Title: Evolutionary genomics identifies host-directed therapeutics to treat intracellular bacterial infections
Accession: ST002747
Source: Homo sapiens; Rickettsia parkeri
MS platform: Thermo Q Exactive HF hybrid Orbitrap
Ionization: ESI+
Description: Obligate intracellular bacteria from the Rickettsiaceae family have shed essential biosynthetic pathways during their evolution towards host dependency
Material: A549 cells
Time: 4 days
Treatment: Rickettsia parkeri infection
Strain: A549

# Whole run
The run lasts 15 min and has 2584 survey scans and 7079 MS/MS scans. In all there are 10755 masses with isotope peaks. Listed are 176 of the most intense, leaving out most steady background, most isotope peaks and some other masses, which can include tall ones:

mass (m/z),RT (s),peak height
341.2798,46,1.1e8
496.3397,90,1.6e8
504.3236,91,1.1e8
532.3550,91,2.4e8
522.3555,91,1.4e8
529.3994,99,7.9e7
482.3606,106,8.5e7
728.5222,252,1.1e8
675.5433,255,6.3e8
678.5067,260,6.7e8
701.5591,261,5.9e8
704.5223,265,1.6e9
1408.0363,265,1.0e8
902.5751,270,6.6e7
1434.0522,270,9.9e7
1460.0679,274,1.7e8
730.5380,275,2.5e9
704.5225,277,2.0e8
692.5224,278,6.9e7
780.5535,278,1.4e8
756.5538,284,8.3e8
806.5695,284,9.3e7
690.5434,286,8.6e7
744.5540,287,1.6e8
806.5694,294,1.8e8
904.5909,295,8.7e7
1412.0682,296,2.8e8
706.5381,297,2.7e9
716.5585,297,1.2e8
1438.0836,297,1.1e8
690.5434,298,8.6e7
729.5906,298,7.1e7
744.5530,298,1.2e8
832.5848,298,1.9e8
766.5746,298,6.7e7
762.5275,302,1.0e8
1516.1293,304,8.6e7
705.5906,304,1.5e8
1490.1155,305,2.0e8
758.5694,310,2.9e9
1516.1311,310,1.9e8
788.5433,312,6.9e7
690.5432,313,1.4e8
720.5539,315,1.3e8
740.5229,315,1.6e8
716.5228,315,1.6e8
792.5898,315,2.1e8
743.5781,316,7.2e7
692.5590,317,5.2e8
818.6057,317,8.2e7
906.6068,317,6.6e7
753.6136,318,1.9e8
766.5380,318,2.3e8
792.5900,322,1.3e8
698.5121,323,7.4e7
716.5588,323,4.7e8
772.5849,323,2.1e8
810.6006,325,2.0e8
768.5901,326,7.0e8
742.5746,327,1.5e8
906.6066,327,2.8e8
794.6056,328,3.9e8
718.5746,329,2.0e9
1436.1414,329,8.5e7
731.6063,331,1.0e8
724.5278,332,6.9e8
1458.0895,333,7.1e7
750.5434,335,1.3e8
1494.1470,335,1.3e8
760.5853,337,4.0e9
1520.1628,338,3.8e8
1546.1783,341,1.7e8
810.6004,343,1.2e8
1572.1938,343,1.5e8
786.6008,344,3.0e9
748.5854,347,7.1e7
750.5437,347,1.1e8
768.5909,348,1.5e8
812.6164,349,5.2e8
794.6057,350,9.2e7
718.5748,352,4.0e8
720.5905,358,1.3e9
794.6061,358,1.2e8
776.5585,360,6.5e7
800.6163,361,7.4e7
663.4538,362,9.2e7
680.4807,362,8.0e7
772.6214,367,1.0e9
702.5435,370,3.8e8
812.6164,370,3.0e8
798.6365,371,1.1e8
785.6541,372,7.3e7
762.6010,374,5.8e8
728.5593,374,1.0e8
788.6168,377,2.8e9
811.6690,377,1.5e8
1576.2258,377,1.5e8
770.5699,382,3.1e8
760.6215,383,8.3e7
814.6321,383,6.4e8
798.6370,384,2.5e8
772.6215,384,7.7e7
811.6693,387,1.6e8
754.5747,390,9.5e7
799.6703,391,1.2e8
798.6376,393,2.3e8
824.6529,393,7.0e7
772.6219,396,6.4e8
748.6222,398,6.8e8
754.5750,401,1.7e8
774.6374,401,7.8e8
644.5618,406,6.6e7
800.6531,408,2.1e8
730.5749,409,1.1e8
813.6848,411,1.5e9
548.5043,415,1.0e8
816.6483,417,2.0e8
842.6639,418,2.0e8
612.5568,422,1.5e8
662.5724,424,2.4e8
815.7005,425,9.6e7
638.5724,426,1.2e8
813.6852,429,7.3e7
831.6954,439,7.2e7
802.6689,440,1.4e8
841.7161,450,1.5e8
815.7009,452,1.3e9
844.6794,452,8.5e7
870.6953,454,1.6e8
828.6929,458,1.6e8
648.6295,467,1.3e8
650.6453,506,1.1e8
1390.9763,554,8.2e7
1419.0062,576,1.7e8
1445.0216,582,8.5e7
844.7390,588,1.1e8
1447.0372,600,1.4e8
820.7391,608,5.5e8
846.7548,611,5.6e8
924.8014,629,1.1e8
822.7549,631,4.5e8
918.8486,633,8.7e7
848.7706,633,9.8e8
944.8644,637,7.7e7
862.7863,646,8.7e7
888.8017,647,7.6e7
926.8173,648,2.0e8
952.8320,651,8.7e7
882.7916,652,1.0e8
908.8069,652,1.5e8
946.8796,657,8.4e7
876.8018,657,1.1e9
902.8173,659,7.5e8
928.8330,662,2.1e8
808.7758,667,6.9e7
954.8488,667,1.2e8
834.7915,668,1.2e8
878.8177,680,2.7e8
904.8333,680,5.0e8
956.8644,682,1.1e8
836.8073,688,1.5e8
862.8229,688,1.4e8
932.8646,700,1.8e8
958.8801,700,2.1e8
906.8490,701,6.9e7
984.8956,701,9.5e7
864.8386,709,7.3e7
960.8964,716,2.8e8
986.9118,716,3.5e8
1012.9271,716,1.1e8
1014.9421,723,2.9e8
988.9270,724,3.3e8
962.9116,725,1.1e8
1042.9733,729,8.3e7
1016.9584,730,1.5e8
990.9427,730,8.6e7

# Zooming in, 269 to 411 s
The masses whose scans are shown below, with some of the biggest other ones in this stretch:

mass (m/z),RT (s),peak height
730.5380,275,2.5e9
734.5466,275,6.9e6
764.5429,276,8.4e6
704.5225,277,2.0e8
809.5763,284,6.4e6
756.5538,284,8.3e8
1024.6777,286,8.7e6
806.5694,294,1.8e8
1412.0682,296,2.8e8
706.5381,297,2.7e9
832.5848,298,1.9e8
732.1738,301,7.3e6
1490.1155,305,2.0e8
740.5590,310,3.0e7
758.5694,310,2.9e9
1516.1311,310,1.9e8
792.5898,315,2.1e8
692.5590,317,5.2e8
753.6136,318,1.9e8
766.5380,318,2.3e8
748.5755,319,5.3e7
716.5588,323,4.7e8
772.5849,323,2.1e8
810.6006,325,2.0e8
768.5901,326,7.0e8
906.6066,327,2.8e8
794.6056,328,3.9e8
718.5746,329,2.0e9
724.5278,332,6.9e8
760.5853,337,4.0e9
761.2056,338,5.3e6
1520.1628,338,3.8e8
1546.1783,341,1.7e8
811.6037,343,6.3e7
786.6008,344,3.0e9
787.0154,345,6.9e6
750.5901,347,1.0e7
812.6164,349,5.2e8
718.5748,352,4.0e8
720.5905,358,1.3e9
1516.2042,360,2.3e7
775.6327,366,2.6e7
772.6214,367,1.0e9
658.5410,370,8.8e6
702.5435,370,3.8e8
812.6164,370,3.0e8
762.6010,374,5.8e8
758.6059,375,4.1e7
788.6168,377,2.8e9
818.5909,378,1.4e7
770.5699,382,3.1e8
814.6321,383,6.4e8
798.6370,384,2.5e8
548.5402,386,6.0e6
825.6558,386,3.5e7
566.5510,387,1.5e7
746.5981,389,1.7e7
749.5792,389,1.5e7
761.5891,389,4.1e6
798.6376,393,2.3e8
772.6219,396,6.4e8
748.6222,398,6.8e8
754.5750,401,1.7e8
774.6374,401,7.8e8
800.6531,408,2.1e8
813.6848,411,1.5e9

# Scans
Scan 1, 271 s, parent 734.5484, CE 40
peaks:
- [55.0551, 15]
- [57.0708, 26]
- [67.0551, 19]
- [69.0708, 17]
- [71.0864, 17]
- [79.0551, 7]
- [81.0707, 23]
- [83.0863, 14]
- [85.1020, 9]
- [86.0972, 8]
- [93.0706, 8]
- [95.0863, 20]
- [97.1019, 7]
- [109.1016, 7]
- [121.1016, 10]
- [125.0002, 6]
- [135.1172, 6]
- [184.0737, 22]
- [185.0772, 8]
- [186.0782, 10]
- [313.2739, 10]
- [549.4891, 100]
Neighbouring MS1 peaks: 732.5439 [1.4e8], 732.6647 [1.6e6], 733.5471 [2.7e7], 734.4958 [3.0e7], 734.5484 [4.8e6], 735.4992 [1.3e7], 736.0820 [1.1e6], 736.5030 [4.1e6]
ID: Fragments with one fitting formula: 135.1172 C10H15+, 121.1016 C9H13+, 109.1016 C8H13+, 97.1019 C7H13+, 95.0863 C7H11+, 93.0706 C7H9+, 86.0972 C5H12N+, 85.1020 C6H13+, 83.0863 C6H11+, 81.0707 C6H9+, 79.0551 C6H7+, 71.0864 C5H11+, 69.0708 C5H9+, 67.0551 C5H7+. The spectrum may be mixed.

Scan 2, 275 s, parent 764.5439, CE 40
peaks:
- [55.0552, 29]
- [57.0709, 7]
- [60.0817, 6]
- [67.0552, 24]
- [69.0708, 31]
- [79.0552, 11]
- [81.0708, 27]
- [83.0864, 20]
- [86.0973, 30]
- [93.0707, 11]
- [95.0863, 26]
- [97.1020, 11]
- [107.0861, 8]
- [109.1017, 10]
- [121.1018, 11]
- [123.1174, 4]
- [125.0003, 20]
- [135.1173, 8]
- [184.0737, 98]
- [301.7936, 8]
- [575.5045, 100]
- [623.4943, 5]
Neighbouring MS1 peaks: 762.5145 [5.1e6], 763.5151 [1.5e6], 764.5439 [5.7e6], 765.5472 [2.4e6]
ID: Tentative composition C40H79NO10P+. (p = 0.80). Likely class: Glycerophospholipids.
Peak assignments: 184.0737 C5H15NO4P+; 135.1173 C10H15+; 125.0003 C2H6O4P+; 123.1174 C9H15+; 121.1018 C9H13+; 109.1017 C8H13+; 107.0861 C8H11+; 97.1020 C7H13+; 95.0863 C7H11+; 93.0707 C7H9+; 83.0864 C6H11+; 81.0708 C6H9+; 79.0552 C6H7+; 69.0708 C5H9+; 67.0552 C5H7+; 57.0709 C4H9+; 55.0552 C4H7+

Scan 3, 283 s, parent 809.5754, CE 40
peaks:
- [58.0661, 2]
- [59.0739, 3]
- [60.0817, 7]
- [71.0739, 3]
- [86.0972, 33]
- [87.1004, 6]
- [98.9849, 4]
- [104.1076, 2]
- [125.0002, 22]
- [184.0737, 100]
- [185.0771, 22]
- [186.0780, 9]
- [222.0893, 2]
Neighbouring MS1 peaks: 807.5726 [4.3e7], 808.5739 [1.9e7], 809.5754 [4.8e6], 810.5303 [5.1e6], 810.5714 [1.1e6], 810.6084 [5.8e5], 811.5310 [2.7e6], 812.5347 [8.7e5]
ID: Tentatively CCCCCCCCCCCCCCCC(=O)OCC(COP(=O)([O-])OCC[N+](C)(C)C)OC(=O)CCCCCCCC1OOC(CCCCCCCC)O1 or a related isomer (C42H82NO11P, [M+H]+). The selected precursor is its M+1 isotope peak. (p = 0.50)

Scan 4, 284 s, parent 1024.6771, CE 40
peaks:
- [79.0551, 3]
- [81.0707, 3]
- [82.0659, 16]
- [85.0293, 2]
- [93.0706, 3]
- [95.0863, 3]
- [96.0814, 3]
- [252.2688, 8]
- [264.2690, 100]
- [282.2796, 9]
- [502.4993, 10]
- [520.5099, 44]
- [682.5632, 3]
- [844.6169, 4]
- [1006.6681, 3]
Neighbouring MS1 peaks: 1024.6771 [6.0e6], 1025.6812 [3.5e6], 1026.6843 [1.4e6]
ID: Composition C52H98NO18+; not identified further.

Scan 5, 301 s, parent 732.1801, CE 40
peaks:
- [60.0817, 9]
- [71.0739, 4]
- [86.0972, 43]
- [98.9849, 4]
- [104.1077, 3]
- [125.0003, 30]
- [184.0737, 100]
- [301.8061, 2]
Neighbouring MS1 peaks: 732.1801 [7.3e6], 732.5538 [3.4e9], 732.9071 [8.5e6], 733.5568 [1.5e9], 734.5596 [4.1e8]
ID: Ranked ion formulas (unconfirmed): C24H39NNaO23+ 0.16. Fragments with one fitting formula: 86.0972 C5H12N+. The spectrum may be mixed.

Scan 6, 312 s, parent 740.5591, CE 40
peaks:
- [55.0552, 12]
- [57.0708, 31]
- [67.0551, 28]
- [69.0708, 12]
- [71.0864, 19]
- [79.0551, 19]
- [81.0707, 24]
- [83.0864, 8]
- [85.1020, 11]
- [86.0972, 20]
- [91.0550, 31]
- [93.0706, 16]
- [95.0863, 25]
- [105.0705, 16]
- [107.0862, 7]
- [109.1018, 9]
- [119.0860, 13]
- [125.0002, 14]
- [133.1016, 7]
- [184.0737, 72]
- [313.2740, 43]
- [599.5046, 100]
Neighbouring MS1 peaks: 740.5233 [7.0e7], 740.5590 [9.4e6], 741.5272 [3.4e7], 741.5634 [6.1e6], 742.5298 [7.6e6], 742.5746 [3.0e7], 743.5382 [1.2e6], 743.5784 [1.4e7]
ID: Tentative composition C42H79NO7P+. (p = 0.83) Likely class: Glycerophospholipids. The spectrum may be mixed.
Peak assignments: 184.0737 C5H15NO4P+; 133.1016 C10H13+; 125.0002 C2H6O4P+; 119.0860 C9H11+; 109.1018 C8H13+; 107.0862 C8H11+; 105.0705 C8H9+; 95.0863 C7H11+; 93.0706 C7H9+; 91.0550 C7H7+; 86.0972 C5H12N+; 85.1020 C6H13+; 83.0864 C6H11+; 81.0707 C6H9+; 79.0551 C6H7+; 71.0864 C5H11+; 69.0708 C5H9+; 67.0551 C5H7+; 57.0708 C4H9+; 55.0552 C4H7+

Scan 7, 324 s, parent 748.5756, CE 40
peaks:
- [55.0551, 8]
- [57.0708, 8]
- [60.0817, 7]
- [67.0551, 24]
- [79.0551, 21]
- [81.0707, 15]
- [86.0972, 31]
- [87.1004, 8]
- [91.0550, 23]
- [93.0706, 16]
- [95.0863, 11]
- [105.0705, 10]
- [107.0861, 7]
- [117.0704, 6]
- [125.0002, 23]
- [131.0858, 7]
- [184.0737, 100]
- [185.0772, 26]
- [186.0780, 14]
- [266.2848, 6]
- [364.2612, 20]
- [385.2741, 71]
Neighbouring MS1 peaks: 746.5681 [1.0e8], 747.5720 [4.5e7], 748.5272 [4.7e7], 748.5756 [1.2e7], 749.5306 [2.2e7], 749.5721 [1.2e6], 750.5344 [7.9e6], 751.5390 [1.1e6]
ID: Fragments with one fitting formula: 117.0704 C9H9+, 107.0861 C8H11+, 105.0705 C8H9+, 95.0863 C7H11+, 93.0706 C7H9+, 91.0550 C7H7+, 86.0972 C5H12N+, 81.0707 C6H9+, 79.0551 C6H7+, 67.0551 C5H7+, 60.0817 C3H10N+. Often a marker: 91.0550 (benzyl or tropylium); isomers are possible. The spectrum may be mixed.

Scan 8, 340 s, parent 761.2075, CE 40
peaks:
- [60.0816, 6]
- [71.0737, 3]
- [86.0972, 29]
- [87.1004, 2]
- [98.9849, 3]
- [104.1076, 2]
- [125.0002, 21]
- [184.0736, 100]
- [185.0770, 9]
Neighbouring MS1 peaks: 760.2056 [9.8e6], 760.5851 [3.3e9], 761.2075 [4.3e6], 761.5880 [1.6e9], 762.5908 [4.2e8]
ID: Fragments with one fitting formula: 86.0972 C5H12N+, 60.0816 C3H10N+. The spectrum may be mixed.

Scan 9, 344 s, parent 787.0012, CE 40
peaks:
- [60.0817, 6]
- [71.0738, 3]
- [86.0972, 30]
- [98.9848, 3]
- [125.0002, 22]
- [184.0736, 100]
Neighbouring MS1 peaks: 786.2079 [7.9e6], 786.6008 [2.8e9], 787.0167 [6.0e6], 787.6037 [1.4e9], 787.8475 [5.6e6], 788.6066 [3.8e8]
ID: Fragments with one fitting formula: 86.0972 C5H12N+, 60.0817 C3H10N+.

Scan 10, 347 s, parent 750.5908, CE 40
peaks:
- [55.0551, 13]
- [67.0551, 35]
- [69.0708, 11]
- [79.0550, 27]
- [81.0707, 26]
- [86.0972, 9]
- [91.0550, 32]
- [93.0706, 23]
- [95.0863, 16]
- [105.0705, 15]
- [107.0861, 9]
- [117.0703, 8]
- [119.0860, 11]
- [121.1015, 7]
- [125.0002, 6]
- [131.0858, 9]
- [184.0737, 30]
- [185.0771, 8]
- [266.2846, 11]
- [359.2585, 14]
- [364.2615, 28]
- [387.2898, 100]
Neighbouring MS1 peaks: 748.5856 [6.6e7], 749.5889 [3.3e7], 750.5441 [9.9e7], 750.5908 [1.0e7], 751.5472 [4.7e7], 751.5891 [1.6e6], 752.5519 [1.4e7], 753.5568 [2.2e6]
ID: Fragments with one fitting formula: 131.0858 C10H11+, 121.1015 C9H13+, 119.0860 C9H11+, 117.0703 C9H9+, 107.0861 C8H11+, 105.0705 C8H9+, 95.0863 C7H11+, 93.0706 C7H9+, 91.0550 C7H7+, 86.0972 C5H12N+, 81.0707 C6H9+, 79.0550 C6H7+, 69.0708 C5H9+, 67.0551 C5H7+. Often a marker: 91.0550 (benzyl or tropylium); isomers are possible. The spectrum may be mixed.

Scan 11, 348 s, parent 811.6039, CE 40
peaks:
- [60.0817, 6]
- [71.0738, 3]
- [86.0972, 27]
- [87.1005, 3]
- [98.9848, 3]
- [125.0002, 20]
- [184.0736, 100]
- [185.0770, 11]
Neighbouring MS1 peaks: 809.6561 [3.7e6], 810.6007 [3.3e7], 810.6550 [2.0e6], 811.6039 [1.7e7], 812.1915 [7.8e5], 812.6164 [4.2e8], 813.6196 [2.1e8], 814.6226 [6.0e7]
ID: Likely the lipid PC 38:4 (C46H84NO8P, [M+H]+). The selected precursor is its M+1 isotope peak. (p = 0.88)

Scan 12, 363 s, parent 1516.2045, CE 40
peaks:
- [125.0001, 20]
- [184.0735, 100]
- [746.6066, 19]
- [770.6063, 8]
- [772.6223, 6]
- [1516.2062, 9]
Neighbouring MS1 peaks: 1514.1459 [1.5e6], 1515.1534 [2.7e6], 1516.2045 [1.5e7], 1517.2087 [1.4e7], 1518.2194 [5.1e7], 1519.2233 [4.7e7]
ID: Tentative composition C86H169N2O14P2+.
Peak assignments: 1516.2062 C86H169N2O14P2+ precursor; 125.0001 C2H6O4P+

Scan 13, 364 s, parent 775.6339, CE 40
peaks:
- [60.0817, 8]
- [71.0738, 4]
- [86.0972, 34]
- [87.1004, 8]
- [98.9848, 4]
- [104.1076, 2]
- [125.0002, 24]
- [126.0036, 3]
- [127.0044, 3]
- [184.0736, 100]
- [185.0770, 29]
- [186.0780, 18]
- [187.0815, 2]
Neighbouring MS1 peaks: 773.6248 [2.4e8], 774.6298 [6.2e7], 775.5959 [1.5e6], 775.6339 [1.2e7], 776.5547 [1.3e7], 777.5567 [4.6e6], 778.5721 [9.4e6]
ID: Likely the lipid SM 38:1;O3 (C43H88N2O7P, [M]+). (p = 0.81).
Peak assignments: 184.0736 C5H15NO4P+; 125.0002 C2H6O4P+; 86.0972 C5H12N+; 60.0817 C3H10N+

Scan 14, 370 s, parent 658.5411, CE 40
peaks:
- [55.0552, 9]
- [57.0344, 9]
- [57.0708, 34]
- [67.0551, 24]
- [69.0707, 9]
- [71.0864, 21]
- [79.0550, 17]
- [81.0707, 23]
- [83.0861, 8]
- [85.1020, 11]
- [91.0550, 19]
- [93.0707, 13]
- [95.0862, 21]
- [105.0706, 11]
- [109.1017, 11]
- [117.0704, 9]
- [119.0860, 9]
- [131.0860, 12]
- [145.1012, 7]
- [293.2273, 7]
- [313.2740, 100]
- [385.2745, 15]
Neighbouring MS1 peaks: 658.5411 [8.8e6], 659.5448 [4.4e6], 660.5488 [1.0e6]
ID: Composition C41H72NO5+; not identified further. (p = 1.00). Likely class: Glycerolipids.
Peak assignments: 293.2273 C22H29+; 145.1012 C11H13+; 131.0860 C10H11+; 119.0860 C9H11+; 117.0704 C9H9+; 109.1017 C8H13+; 105.0706 C8H9+; 95.0862 C7H11+; 93.0707 C7H9+; 91.0550 C7H7+; 85.1020 C6H13+; 83.0861 C6H11+; 81.0707 C6H9+; 79.0550 C6H7+; 71.0864 C5H11+; 69.0707 C5H9+; 67.0551 C5H7+; 57.0708 C4H9+; 57.0344 C3H5O+; 55.0552 C4H7+

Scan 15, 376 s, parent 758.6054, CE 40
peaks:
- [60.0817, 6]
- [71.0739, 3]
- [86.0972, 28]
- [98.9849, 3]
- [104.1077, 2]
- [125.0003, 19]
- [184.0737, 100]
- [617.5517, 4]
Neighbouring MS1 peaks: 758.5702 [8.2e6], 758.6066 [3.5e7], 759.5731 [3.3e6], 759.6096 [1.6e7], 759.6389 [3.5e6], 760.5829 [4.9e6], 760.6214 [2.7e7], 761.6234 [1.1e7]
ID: Composition C43H85NO7P+; not identified further. (p = 0.99). Likely class: Glycerophospholipids.
Peak assignments: 184.0737 C5H15NO4P+; 125.0003 C2H6O4P+; 86.0972 C5H12N+; 60.0817 C3H10N+

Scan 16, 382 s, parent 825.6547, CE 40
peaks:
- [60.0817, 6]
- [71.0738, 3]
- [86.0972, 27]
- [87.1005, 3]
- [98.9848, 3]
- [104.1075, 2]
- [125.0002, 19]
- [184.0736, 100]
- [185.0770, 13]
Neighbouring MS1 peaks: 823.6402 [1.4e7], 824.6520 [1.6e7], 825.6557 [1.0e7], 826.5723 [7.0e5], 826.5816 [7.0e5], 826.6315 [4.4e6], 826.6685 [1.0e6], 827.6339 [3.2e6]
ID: Likely the lipid PC O-40:4 (C48H90NO7P, [M+H]+). The selected precursor is its M+1 isotope peak. (p = 0.78)

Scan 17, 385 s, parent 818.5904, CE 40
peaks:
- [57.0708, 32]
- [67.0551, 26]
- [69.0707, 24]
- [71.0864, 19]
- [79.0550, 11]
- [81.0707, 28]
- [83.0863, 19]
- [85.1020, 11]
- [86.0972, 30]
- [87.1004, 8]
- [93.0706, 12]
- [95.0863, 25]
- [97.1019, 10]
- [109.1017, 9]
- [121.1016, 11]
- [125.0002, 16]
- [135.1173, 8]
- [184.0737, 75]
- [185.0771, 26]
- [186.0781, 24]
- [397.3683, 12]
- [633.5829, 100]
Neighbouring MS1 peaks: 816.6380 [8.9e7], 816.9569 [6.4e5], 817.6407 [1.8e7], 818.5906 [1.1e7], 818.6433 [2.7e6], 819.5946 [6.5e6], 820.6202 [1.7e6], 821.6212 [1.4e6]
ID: Composition C44H85NO10P+; not identified further. (p = 0.99). Likely class: Glycerophospholipids.
Peak assignments: 184.0737 C5H15NO4P+; 135.1173 C10H15+; 125.0002 C2H6O4P+; 121.1016 C9H13+; 109.1017 C8H13+; 97.1019 C7H13+; 95.0863 C7H11+; 93.0706 C7H9+; 86.0972 C5H12N+; 85.1020 C6H13+; 83.0863 C6H11+; 81.0707 C6H9+; 79.0550 C6H7+; 71.0864 C5H11+; 69.0707 C5H9+; 67.0551 C5H7+; 57.0708 C4H9+

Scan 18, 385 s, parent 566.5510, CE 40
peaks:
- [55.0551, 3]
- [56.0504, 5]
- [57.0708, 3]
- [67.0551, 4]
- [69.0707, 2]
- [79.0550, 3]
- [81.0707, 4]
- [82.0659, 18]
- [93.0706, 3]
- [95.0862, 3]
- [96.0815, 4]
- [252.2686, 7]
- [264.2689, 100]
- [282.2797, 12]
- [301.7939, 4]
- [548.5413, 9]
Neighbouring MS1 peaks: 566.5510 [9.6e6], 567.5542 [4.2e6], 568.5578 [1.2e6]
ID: Level 3: Cer 18:1;O2/18:0 | C36H71NO3 | [M+H]+.
Peak assignments: 82.0659 C5H8N+; 81.0707 C6H9+; 56.0504 C3H6N+

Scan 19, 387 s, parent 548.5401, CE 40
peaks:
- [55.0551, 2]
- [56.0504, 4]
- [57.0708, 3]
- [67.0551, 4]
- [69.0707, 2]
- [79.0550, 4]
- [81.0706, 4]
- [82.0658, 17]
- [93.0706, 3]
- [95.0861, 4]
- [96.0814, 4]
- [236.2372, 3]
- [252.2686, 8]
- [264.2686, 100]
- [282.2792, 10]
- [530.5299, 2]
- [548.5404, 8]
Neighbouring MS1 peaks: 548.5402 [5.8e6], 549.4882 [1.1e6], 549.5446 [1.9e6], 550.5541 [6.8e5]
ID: Appears at about the same time as scan 18, and together they fit one molecule, C36H71NO3, as [M+H]+ there and [M+H-H2O]+ here. That would make the ion C36H70NO2+.

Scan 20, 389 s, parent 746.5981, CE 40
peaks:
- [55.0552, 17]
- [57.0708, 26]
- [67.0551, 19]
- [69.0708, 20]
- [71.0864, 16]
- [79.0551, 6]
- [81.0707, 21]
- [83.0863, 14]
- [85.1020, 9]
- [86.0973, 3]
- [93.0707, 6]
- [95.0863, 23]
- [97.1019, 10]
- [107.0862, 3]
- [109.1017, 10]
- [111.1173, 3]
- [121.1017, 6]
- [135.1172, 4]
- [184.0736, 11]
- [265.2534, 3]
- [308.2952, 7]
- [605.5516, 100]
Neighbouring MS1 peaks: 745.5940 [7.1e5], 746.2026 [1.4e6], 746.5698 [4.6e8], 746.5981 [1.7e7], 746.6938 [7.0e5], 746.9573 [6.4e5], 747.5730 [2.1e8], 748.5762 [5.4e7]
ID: Fragments with one fitting formula: 121.1017 C9H13+, 109.1017 C8H13+, 97.1019 C7H13+, 95.0863 C7H11+, 93.0707 C7H9+, 85.1020 C6H13+, 83.0863 C6H11+, 81.0707 C6H9+, 79.0551 C6H7+, 71.0864 C5H11+, 69.0708 C5H9+, 67.0551 C5H7+. The spectrum may be mixed.

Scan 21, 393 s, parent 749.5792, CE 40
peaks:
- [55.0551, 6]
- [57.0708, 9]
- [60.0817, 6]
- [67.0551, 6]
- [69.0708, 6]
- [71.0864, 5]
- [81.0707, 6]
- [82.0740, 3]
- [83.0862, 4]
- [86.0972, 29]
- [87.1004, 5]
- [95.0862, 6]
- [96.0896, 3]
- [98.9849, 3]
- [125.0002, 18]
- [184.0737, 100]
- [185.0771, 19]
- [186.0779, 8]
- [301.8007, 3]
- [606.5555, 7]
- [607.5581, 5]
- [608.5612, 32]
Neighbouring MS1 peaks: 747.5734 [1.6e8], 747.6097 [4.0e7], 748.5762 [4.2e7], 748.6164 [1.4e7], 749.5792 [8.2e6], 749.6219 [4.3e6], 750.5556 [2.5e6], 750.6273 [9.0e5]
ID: Fragments with one fitting formula: 95.0862 C7H11+, 86.0972 C5H12N+, 81.0707 C6H9+, 69.0708 C5H9+, 67.0551 C5H7+, 60.0817 C3H10N+.

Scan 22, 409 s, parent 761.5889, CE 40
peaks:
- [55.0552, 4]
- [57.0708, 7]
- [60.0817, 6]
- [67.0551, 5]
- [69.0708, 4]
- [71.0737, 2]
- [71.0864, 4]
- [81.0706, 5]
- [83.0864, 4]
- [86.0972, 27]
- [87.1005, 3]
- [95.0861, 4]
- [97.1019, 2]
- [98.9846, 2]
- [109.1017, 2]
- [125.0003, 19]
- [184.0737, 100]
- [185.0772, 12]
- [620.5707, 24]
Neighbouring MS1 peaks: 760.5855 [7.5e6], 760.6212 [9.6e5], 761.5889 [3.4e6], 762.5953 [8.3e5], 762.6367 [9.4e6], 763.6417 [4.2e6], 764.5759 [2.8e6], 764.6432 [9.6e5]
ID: Composition C42H83NO8P+; not identified further. The selected precursor is its M+1 isotope peak. (p = 0.97)

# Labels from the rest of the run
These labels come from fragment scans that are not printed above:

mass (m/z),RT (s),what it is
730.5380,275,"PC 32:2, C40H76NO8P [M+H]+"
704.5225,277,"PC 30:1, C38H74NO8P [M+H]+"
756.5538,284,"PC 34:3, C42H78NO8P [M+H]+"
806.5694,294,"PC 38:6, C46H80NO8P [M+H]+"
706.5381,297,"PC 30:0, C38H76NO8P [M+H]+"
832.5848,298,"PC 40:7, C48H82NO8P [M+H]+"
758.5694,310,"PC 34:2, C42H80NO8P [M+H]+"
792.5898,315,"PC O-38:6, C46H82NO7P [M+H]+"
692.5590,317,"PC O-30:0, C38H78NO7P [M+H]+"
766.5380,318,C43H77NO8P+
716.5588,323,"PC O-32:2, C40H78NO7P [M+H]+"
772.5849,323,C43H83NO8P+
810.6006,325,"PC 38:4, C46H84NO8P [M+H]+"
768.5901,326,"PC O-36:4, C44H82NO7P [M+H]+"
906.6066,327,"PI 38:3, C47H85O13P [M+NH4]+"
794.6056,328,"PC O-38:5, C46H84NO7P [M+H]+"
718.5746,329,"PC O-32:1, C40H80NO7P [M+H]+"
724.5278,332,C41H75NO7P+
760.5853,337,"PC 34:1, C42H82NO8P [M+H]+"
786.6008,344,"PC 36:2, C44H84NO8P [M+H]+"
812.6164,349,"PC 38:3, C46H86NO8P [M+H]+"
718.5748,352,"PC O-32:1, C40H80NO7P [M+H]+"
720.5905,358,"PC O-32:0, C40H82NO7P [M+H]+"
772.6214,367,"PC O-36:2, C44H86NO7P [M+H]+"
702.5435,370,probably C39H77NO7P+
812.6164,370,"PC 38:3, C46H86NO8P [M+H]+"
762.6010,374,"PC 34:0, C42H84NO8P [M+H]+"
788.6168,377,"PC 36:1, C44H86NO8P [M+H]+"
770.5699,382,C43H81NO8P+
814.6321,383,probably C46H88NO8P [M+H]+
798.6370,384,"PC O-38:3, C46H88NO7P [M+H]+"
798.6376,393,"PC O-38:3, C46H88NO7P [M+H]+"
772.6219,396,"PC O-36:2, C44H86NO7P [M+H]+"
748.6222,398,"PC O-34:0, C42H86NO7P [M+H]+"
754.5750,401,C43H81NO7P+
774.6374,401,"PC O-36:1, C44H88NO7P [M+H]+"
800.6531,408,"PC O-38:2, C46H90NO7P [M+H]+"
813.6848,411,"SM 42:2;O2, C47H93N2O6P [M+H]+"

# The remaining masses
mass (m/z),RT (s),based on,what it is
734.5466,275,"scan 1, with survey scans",probably an isotope peak of 730.5380
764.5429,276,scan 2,tentatively C40H79NO10P+
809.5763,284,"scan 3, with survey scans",probably an isotope peak of 806.5695
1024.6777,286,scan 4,probably C52H98NO18+
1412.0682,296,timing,probably [2M+H]+ of the molecule that gives 706.5381 (PC 30:0)
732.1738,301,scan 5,not assigned
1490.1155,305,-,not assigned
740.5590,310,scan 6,tentatively C42H79NO7P+ (the spectrum may be mixed)
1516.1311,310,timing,probably [2M+H]+ of the molecule that gives 758.5694 (PC 34:2)
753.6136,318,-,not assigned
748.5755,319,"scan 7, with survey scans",probably an isotope peak of 746.5698
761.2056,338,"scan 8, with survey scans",probably an isotope peak of 760.2034
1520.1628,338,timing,probably [2M+H]+ of the molecule that gives 760.5853 (PC 34:1)
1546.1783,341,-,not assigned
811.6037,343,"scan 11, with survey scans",probably an isotope peak of 810.6004
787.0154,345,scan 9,not assigned
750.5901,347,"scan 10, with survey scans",probably an isotope peak of 748.5854
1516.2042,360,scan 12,tentatively C86H169N2O14P2+
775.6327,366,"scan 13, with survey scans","probably an isotope peak of 772.6214, and not the ion that its scan alone suggests"
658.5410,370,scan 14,C41H72NO5+
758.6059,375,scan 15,C43H85NO7P+
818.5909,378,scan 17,C44H85NO10P+
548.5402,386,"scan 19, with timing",probably [M+H-H2O]+ of the molecule that gives 566.5510 (Cer 18:1;O2/18:0)
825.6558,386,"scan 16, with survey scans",probably an isotope peak of 824.6523
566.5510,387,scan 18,"Cer 18:1;O2/18:0, C36H71NO3 [M+H]+"
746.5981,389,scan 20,not assigned
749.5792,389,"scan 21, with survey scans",probably an isotope peak of 746.5703
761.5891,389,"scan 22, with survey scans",probably an isotope peak of 760.5851

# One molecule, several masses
- At 297 s, 2 masses probably come from one molecule, PC 30:0 (C38H76NO8P): 706.5381 [M+H]+ and 1412.0682 [2M+H]+.
- At 310 s, 2 masses probably come from one molecule, PC 34:2 (C42H80NO8P): 758.5694 [M+H]+ and 1516.1311 [2M+H]+.
- At 337 s, 2 masses probably come from one molecule, PC 34:1 (C42H82NO8P): 760.5853 [M+H]+ and 1520.1628 [2M+H]+.
- At 387 s, 2 masses probably come from one molecule, Cer 18:1;O2/18:0 (C36H71NO3): 566.5510 [M+H]+ and 548.5402 [M+H-H2O]+.